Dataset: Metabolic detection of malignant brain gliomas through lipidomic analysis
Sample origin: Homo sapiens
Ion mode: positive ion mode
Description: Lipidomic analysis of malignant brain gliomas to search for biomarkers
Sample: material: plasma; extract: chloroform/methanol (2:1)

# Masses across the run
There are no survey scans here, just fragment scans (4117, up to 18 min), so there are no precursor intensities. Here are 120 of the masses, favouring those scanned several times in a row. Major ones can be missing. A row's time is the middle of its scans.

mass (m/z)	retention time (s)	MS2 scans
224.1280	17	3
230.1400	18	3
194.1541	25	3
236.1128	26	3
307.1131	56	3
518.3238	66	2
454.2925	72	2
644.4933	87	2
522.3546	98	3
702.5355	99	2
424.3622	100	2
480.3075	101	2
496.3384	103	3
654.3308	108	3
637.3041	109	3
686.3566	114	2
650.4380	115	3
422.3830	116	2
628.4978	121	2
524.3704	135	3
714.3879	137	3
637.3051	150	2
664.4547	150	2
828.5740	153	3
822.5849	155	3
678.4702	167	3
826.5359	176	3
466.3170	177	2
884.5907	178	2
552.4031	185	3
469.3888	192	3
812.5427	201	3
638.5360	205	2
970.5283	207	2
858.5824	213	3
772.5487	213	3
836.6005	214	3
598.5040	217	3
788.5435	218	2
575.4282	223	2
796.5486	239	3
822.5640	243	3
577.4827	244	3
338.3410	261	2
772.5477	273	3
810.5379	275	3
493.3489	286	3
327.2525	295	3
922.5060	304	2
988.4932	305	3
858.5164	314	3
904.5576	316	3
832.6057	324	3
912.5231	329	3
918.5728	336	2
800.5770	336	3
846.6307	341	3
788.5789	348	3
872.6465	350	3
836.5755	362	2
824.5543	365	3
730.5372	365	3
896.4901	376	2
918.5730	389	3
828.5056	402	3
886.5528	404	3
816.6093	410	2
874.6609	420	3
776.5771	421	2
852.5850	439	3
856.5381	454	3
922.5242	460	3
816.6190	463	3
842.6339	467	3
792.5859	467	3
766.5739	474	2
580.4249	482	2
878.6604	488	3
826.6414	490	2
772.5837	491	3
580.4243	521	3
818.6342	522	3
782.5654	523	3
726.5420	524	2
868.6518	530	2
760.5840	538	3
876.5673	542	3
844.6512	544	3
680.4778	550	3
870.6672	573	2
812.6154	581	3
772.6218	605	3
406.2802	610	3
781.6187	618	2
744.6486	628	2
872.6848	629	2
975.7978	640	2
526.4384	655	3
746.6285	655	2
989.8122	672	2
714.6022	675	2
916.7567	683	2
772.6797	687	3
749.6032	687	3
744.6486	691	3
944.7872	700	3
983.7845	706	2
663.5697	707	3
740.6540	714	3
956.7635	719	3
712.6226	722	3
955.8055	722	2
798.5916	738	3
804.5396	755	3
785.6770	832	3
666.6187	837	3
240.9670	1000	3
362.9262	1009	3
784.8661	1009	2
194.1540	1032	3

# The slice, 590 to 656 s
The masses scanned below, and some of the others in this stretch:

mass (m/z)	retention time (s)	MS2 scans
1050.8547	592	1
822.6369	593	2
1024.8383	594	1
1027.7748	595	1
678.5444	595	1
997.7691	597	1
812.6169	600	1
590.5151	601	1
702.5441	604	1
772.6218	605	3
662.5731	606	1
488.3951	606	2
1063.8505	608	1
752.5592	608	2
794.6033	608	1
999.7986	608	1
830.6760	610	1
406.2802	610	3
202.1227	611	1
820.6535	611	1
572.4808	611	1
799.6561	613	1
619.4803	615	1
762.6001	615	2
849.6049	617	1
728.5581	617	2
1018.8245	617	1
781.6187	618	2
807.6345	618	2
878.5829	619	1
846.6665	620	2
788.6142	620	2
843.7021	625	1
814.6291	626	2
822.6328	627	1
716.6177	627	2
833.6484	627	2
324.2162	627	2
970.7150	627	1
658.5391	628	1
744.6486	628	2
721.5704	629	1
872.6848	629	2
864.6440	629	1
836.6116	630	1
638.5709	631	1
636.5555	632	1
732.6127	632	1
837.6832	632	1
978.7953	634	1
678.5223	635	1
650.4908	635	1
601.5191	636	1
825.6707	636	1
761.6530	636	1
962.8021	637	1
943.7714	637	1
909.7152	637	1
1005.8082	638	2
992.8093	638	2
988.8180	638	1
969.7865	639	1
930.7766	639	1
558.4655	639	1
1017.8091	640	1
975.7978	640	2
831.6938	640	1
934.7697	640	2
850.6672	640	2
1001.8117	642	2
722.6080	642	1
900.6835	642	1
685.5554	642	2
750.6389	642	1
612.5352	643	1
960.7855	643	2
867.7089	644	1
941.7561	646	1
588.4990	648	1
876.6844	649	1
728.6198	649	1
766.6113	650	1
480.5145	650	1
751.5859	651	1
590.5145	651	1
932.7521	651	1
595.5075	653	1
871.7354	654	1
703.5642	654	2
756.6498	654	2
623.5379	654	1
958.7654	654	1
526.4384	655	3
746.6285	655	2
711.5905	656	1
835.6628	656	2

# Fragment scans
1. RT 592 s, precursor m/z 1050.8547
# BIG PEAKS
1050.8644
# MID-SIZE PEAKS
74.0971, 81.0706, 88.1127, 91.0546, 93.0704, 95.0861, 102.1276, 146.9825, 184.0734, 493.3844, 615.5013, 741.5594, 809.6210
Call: Low-mass fragments fit 102.1276 C6H16N+, 93.0704 C7H9+, 88.1127 C5H14N+, 81.0706 C6H9+, 74.0971 C4H12N+. No formula scored well. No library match.

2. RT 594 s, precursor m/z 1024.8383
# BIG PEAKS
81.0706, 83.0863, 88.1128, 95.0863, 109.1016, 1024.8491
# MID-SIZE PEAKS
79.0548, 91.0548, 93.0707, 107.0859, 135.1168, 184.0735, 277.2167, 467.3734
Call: Low-mass fragments fit 109.1016 C8H13+, 95.0863 C7H11+, 88.1128 C5H14N+, 83.0863 C6H11+, 81.0706 C6H9+. No formula scored well. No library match.

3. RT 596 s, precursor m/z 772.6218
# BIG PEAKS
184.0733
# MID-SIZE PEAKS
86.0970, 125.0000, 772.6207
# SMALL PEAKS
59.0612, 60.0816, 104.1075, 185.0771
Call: Level 3: PC O-36:2 | C44H86NO7P | [M+H]+. Sum composition; the individual chains are not resolved.

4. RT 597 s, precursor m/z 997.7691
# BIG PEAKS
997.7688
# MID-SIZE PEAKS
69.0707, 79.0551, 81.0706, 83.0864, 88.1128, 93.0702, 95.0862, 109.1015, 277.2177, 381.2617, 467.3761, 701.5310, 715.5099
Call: Low-mass fragments fit 109.1015 C8H13+, 95.0862 C7H11+, 93.0702 C7H9+, 83.0864 C6H11+, 81.0706 C6H9+. No formula scored well. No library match.

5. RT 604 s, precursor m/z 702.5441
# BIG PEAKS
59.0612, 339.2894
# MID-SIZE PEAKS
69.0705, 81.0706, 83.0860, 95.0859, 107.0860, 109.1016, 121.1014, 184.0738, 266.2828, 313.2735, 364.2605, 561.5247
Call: Ion formula probably C39H77NO7P+. (p = 0.86) Class: Glycerophospholipids.

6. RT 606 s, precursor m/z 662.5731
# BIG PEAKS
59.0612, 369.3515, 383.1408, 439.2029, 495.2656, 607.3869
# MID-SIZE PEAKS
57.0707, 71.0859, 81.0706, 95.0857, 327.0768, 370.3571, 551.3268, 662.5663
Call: Low-mass fragments fit 95.0857 C7H11+, 81.0706 C6H9+, 71.0859 C5H11+, 59.0612 C2H7N2+, 57.0707 C4H9+. No formula scored well. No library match.

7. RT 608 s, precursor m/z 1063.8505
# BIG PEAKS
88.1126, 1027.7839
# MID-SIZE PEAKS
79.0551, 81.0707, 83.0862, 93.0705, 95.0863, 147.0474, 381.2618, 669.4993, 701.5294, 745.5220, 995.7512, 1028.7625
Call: Low-mass fragments fit 93.0705 C7H9+, 88.1126 C5H14N+, 83.0862 C6H11+, 81.0707 C6H9+, 79.0551 C6H7+. No formula scored well. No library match.

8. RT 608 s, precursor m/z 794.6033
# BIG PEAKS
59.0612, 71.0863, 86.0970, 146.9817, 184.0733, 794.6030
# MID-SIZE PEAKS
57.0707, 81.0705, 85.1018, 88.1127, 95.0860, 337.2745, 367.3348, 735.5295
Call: This mass peaks at the same time as that of scan 3, and together they fit one molecule, C44H86NO7P, as [M+H]+ there and [M+Na]+ here. Without that clue: Low-mass fragments fit 86.0970 C5H12N+, 85.1018 C6H13+, 71.0863 C5H11+, 59.0612 C2H7N2+, 57.0707 C4H9+. No formula scored well. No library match.

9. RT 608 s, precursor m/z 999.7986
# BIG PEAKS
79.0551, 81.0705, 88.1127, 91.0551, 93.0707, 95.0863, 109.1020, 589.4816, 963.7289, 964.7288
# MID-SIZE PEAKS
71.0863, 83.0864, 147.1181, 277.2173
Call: Ion formula probably C63H108NaO7+. A better scan would help confirm this. (p = 0.72)

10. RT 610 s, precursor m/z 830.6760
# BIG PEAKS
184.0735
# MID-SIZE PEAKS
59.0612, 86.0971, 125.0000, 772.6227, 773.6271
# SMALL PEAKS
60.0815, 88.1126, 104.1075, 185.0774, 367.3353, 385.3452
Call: Low-mass fragments fit 86.0971 C5H12N+, 59.0612 C2H7N2+. No formula scored well. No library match.

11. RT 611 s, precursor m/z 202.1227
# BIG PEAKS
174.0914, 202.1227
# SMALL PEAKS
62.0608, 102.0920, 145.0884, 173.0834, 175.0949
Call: Losses from the precursor: C2H4 to 174.0914. Tentatively 6-ethoxy-2,4-dimethylquinoline, CCOc1ccc2nc(C)cc(C)c2c1 (C13H15NO, [M+H]+). (p = 0.66).
Structure candidates for C13H15NO [M+H]+, most likely first:
  6-ethoxy-2,4-dimethylquinoline, CCOc1ccc2nc(C)cc(C)c2c1: 66%
  none of these: 34%

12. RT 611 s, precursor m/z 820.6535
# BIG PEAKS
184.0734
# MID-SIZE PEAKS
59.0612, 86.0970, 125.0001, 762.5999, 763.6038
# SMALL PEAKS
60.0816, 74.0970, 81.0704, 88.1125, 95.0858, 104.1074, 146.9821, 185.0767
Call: Low-mass fragments fit 86.0970 C5H12N+, 59.0612 C2H7N2+. No formula scored well. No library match.

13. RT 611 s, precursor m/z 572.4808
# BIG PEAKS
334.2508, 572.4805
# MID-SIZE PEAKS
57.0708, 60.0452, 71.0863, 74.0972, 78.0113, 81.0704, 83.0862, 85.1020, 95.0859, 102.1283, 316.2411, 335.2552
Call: Low-mass fragments fit 95.0859 C7H11+, 85.1020 C6H13+, 71.0863 C5H11+, 60.0452 C2H6NO+, 57.0708 C4H9+. Ranked ion formulas (unconfirmed): C33H67NO4P+, score 0.18. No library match.

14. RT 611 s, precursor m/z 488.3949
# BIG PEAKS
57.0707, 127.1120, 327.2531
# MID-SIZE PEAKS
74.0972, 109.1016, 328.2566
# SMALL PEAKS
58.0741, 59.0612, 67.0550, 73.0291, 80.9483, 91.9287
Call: Ion formula probably C27H54NO6+.

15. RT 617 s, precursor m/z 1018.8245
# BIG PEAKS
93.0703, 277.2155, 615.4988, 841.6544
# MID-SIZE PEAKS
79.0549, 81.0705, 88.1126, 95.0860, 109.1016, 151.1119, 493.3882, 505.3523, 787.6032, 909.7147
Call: Low-mass fragments fit 109.1016 C8H13+, 95.0860 C7H11+, 93.0703 C7H9+, 88.1126 C5H14N+, 81.0705 C6H9+. No formula scored well. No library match.

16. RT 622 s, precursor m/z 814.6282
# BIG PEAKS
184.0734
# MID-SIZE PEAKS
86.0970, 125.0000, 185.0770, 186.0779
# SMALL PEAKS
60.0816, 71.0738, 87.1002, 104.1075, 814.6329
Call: PC 38:2, C46H88NO8P, [M+H]+; phosphatidylcholine by its class-specific fragments. Sum composition; the individual chains are not resolved.

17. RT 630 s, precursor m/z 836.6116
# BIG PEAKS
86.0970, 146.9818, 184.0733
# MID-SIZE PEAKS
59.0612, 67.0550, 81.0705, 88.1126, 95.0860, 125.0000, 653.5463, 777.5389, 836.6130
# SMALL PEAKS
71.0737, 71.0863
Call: Comes out with scan 16, and together they fit one molecule, C46H88NO8P, as [M+H]+ there and [M+Na]+ here. The ion is then C46H88NNaO8P+.

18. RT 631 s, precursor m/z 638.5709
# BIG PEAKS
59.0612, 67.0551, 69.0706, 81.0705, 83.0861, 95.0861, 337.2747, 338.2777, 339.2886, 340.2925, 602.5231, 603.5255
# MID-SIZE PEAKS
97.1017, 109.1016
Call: The ion is C39H76NO5+. (p = 0.99) Class: Glycerolipids.

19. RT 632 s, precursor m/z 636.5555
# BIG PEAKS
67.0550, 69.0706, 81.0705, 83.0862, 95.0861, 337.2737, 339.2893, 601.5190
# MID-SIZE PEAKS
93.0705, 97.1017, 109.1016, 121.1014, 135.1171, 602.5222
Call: Lipid: DG 18:1_18:2 (C39H70O5, [M+NH4]+). Chain lengths come from the fragments; sn-positions and double-bond positions are open.

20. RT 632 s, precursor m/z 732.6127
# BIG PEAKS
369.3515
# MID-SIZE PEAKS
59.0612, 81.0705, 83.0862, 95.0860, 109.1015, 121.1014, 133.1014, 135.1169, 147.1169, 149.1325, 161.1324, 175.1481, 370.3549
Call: Tentatively the lipid CE 18:1;O4 (C45H78O6, [M+NH4]+). (p = 0.52)

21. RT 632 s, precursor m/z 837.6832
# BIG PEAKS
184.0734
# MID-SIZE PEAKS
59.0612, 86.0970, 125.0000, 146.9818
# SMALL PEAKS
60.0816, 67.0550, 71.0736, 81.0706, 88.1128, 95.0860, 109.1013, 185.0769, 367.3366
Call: Low-mass fragments fit 86.0970 C5H12N+, 59.0612 C2H7N2+. No formula scored well. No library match.

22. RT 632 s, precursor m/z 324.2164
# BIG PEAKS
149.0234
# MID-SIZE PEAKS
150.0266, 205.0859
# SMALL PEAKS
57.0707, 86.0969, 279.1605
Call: Tentatively 2-O-(3-methylbutyl) 1-O-pentyl benzene-1,2-dicarboxylate, CCCCCOC(=O)c1ccccc1C(=O)OCCC(C)C or a related isomer (C18H26O4, [M+NH4]+). (p = 0.51) Class: Benzene and substituted derivatives.

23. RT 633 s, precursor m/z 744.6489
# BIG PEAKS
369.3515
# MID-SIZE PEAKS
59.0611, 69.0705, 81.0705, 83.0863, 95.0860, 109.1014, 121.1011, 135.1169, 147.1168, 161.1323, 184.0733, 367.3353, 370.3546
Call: Tentatively the lipid CE 20:1;O3 (C47H82O5, [M+NH4]+). (p = 0.59)

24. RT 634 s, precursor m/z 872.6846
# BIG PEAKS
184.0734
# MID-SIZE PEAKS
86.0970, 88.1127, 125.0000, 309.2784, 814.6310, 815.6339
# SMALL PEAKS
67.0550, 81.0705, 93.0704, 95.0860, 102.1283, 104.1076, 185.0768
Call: Low-mass fragments fit 88.1127 C5H14N+, 86.0970 C5H12N+. No formula scored well. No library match.

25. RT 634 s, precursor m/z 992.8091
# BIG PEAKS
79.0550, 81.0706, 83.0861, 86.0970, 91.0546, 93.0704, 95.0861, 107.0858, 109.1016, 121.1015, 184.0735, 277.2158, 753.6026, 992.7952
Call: Low-mass fragments fit 109.1016 C8H13+, 95.0861 C7H11+, 93.0704 C7H9+, 81.0706 C6H9+, 79.0550 C6H7+. No formula scored well. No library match.

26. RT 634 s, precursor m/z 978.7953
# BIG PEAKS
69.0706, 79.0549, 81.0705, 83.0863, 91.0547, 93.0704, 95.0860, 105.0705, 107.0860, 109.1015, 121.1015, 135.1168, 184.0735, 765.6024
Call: Low-mass fragments fit 95.0860 C7H11+, 93.0704 C7H9+, 83.0863 C6H11+, 81.0705 C6H9+, 79.0549 C6H7+. No formula scored well. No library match.

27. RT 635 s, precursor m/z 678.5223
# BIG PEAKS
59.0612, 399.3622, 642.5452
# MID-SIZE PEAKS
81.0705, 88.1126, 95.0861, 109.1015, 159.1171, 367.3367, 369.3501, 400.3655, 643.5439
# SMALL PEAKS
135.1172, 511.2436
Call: Low-mass fragments fit 159.1171 C12H15+, 95.0861 C7H11+, 88.1126 C5H14N+, 81.0705 C6H9+, 59.0612 C2H7N2+. No formula scored well. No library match.

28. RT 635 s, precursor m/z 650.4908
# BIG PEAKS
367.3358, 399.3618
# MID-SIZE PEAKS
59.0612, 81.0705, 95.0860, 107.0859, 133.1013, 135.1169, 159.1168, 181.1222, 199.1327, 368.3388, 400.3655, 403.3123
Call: Low-mass fragments fit 159.1168 C12H15+, 135.1169 C10H15+, 95.0860 C7H11+, 81.0705 C6H9+, 59.0612 C2H7N2+. No formula scored well. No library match.

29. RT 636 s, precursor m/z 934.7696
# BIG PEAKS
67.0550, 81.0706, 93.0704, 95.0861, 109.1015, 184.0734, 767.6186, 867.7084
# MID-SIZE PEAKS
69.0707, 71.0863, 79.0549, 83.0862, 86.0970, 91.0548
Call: Low-mass fragments fit 109.1015 C8H13+, 95.0861 C7H11+, 93.0704 C7H9+, 81.0706 C6H9+, 67.0550 C5H7+. No formula scored well. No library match.

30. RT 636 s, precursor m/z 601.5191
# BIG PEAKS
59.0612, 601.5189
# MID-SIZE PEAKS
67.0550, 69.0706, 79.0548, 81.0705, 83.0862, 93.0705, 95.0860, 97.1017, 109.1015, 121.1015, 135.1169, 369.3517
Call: Appears at about the same time as scan 19, and the two masses fit one molecule, C39H70O5, as [M+NH4]+ there and [M+H-H2O]+ here. Without that clue: Low-mass fragments fit 95.0860 C7H11+, 81.0705 C6H9+, 69.0706 C5H9+, 67.0550 C5H7+, 59.0612 C2H7N2+. No formula scored well. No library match.

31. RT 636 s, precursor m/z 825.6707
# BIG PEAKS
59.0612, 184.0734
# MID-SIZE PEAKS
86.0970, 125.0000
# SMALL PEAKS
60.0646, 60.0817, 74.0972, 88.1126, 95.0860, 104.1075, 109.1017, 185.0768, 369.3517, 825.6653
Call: Low-mass fragments fit 86.0970 C5H12N+, 59.0612 C2H7N2+. No formula scored well. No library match.

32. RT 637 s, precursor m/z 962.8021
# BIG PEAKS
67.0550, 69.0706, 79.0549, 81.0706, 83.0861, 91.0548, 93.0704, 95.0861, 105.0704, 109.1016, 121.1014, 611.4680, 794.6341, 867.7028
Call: Low-mass fragments fit 95.0861 C7H11+, 93.0704 C7H9+, 81.0706 C6H9+, 79.0549 C6H7+, 67.0550 C5H7+. No formula scored well. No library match.

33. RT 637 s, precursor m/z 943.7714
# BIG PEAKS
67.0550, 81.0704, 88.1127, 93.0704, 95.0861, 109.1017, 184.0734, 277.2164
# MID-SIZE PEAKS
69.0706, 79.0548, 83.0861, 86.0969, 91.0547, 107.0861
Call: Low-mass fragments fit 109.1017 C8H13+, 95.0861 C7H11+, 88.1127 C5H14N+, 81.0704 C6H9+, 67.0550 C5H7+. No formula scored well. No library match.

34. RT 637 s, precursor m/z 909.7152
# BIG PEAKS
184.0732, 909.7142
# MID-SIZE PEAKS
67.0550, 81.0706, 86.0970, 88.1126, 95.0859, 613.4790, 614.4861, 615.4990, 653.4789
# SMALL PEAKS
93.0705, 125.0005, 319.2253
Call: Low-mass fragments fit 95.0859 C7H11+, 88.1126 C5H14N+, 86.0970 C5H12N+, 81.0706 C6H9+, 67.0550 C5H7+. No formula scored well. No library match.

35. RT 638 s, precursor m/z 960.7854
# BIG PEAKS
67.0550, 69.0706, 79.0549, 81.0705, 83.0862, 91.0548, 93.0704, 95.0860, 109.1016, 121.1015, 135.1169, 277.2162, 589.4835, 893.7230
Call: Low-mass fragments fit 109.1016 C8H13+, 95.0860 C7H11+, 93.0704 C7H9+, 81.0705 C6H9+, 67.0550 C5H7+. No formula scored well. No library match.

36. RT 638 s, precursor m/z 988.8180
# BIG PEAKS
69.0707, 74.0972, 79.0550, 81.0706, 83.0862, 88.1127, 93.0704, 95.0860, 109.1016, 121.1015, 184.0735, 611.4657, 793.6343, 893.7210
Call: Low-mass fragments fit 95.0860 C7H11+, 93.0704 C7H9+, 81.0706 C6H9+, 79.0550 C6H7+, 74.0972 C4H12N+. No formula scored well. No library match.

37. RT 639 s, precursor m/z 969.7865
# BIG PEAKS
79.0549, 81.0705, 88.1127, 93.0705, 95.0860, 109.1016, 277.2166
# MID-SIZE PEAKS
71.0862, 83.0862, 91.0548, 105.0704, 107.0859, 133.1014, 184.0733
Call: Ion formula probably C59H105N2O8+. Another ion of the same compound would help confirm this. (p = 0.62)

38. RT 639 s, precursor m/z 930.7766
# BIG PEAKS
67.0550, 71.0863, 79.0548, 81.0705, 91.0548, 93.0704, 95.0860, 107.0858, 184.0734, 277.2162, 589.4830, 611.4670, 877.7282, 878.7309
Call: Low-mass fragments fit 95.0860 C7H11+, 93.0704 C7H9+, 81.0705 C6H9+, 79.0548 C6H7+, 67.0550 C5H7+. No formula scored well. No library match.

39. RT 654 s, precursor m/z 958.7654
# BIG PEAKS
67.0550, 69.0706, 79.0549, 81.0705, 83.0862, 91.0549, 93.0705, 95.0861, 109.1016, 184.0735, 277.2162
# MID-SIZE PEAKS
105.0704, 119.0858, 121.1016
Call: Low-mass fragments fit 95.0861 C7H11+, 93.0705 C7H9+, 81.0705 C6H9+, 79.0549 C6H7+, 67.0550 C5H7+. No formula scored well. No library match.

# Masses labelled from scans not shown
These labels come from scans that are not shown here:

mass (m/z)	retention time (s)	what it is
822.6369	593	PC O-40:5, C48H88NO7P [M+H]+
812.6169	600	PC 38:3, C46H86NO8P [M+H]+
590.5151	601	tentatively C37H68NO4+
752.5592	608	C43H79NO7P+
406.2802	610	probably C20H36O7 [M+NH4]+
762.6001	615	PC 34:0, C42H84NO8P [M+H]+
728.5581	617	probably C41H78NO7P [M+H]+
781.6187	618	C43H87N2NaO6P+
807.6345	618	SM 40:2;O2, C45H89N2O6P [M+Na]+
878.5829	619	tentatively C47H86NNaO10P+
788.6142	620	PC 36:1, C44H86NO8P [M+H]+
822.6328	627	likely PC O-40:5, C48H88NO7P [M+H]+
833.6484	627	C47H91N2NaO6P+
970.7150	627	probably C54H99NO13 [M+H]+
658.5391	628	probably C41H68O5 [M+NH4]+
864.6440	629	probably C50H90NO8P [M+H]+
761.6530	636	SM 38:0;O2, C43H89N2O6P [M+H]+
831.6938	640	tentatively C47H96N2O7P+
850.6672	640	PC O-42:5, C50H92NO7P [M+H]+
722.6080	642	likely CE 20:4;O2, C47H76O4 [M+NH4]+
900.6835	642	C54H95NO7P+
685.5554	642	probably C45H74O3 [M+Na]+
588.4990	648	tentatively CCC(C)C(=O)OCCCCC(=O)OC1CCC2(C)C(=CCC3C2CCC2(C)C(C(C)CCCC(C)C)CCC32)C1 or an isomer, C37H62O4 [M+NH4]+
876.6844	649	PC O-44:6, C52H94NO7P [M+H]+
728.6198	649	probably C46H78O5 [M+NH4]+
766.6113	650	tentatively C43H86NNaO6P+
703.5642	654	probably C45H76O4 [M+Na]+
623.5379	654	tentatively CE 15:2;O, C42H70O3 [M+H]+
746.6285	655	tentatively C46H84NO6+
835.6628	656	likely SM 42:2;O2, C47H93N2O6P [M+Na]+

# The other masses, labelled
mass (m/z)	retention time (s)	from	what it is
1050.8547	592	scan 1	unknown
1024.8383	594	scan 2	unknown
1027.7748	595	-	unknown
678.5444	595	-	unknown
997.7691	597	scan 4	unknown
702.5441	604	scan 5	tentatively C39H77NO7P+
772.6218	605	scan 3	PC O-36:2, C44H86NO7P [M+H]+
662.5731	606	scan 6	unknown
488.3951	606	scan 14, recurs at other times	tentatively C27H54NO6+ (perhaps background, or a peak's tail)
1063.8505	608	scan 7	unknown
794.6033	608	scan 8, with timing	probably [M+Na]+ of the molecule that gives 772.6218 (PC O-36:2)
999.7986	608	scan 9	tentatively C63H108NaO7+
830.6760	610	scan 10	unknown
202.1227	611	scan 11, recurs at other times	tentatively 6-ethoxy-2,4-dimethylquinoline, C13H15NO [M+H]+ (perhaps background, or a peak's tail)
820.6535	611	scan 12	unknown
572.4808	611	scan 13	unknown
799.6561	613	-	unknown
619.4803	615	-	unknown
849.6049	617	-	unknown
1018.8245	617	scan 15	unknown
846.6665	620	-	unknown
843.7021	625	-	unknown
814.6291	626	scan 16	PC 38:2, C46H88NO8P [M+H]+
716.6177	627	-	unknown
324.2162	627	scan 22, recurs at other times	tentatively 2-O-(3-methylbutyl) 1-O-pentyl benzene-1,2-dicarboxylate or an isomer, C18H26O4 [M+NH4]+, usually a lab contaminant (perhaps background, or a peak's tail)
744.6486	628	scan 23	tentatively CE 20:1;O3, C47H82O5 [M+NH4]+
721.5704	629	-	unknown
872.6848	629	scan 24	unknown
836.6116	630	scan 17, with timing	probably [M+Na]+ of the molecule that gives 814.6291 (PC 38:2)
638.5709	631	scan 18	C39H76NO5+
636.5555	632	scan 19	DG 18:1_18:2, C39H70O5 [M+NH4]+
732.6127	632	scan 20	tentatively CE 18:1;O4, C45H78O6 [M+NH4]+
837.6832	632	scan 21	unknown
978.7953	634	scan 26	unknown
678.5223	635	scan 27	unknown
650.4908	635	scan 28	unknown
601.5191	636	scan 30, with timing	probably [M+H-H2O]+ of the molecule that gives 636.5555 (DG 18:1_18:2)
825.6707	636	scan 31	unknown
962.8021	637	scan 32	unknown
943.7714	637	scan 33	unknown
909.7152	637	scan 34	unknown
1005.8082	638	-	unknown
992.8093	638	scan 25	unknown
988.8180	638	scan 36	unknown
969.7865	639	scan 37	tentatively C59H105N2O8+
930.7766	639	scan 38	unknown
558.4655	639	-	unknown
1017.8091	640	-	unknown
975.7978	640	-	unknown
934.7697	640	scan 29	unknown
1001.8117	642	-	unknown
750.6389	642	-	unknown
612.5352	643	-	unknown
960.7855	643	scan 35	unknown
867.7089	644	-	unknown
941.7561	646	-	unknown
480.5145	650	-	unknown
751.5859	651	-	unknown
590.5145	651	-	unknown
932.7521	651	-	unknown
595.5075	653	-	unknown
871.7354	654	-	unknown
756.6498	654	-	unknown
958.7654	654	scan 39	unknown
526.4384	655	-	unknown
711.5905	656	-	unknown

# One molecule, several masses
- At 605 s, 2 masses probably come from one molecule, PC O-36:2 (C44H86NO7P): 772.6218 [M+H]+ and 794.6033 [M+Na]+.
- At 626 s, 2 masses probably come from one molecule, PC 38:2 (C46H88NO8P): 814.6291 [M+H]+ and 836.6116 [M+Na]+.
- At 632 s, 2 masses probably come from one molecule, DG 18:1_18:2 (C39H70O5): 636.5555 [M+NH4]+ and 601.5191 [M+H-H2O]+.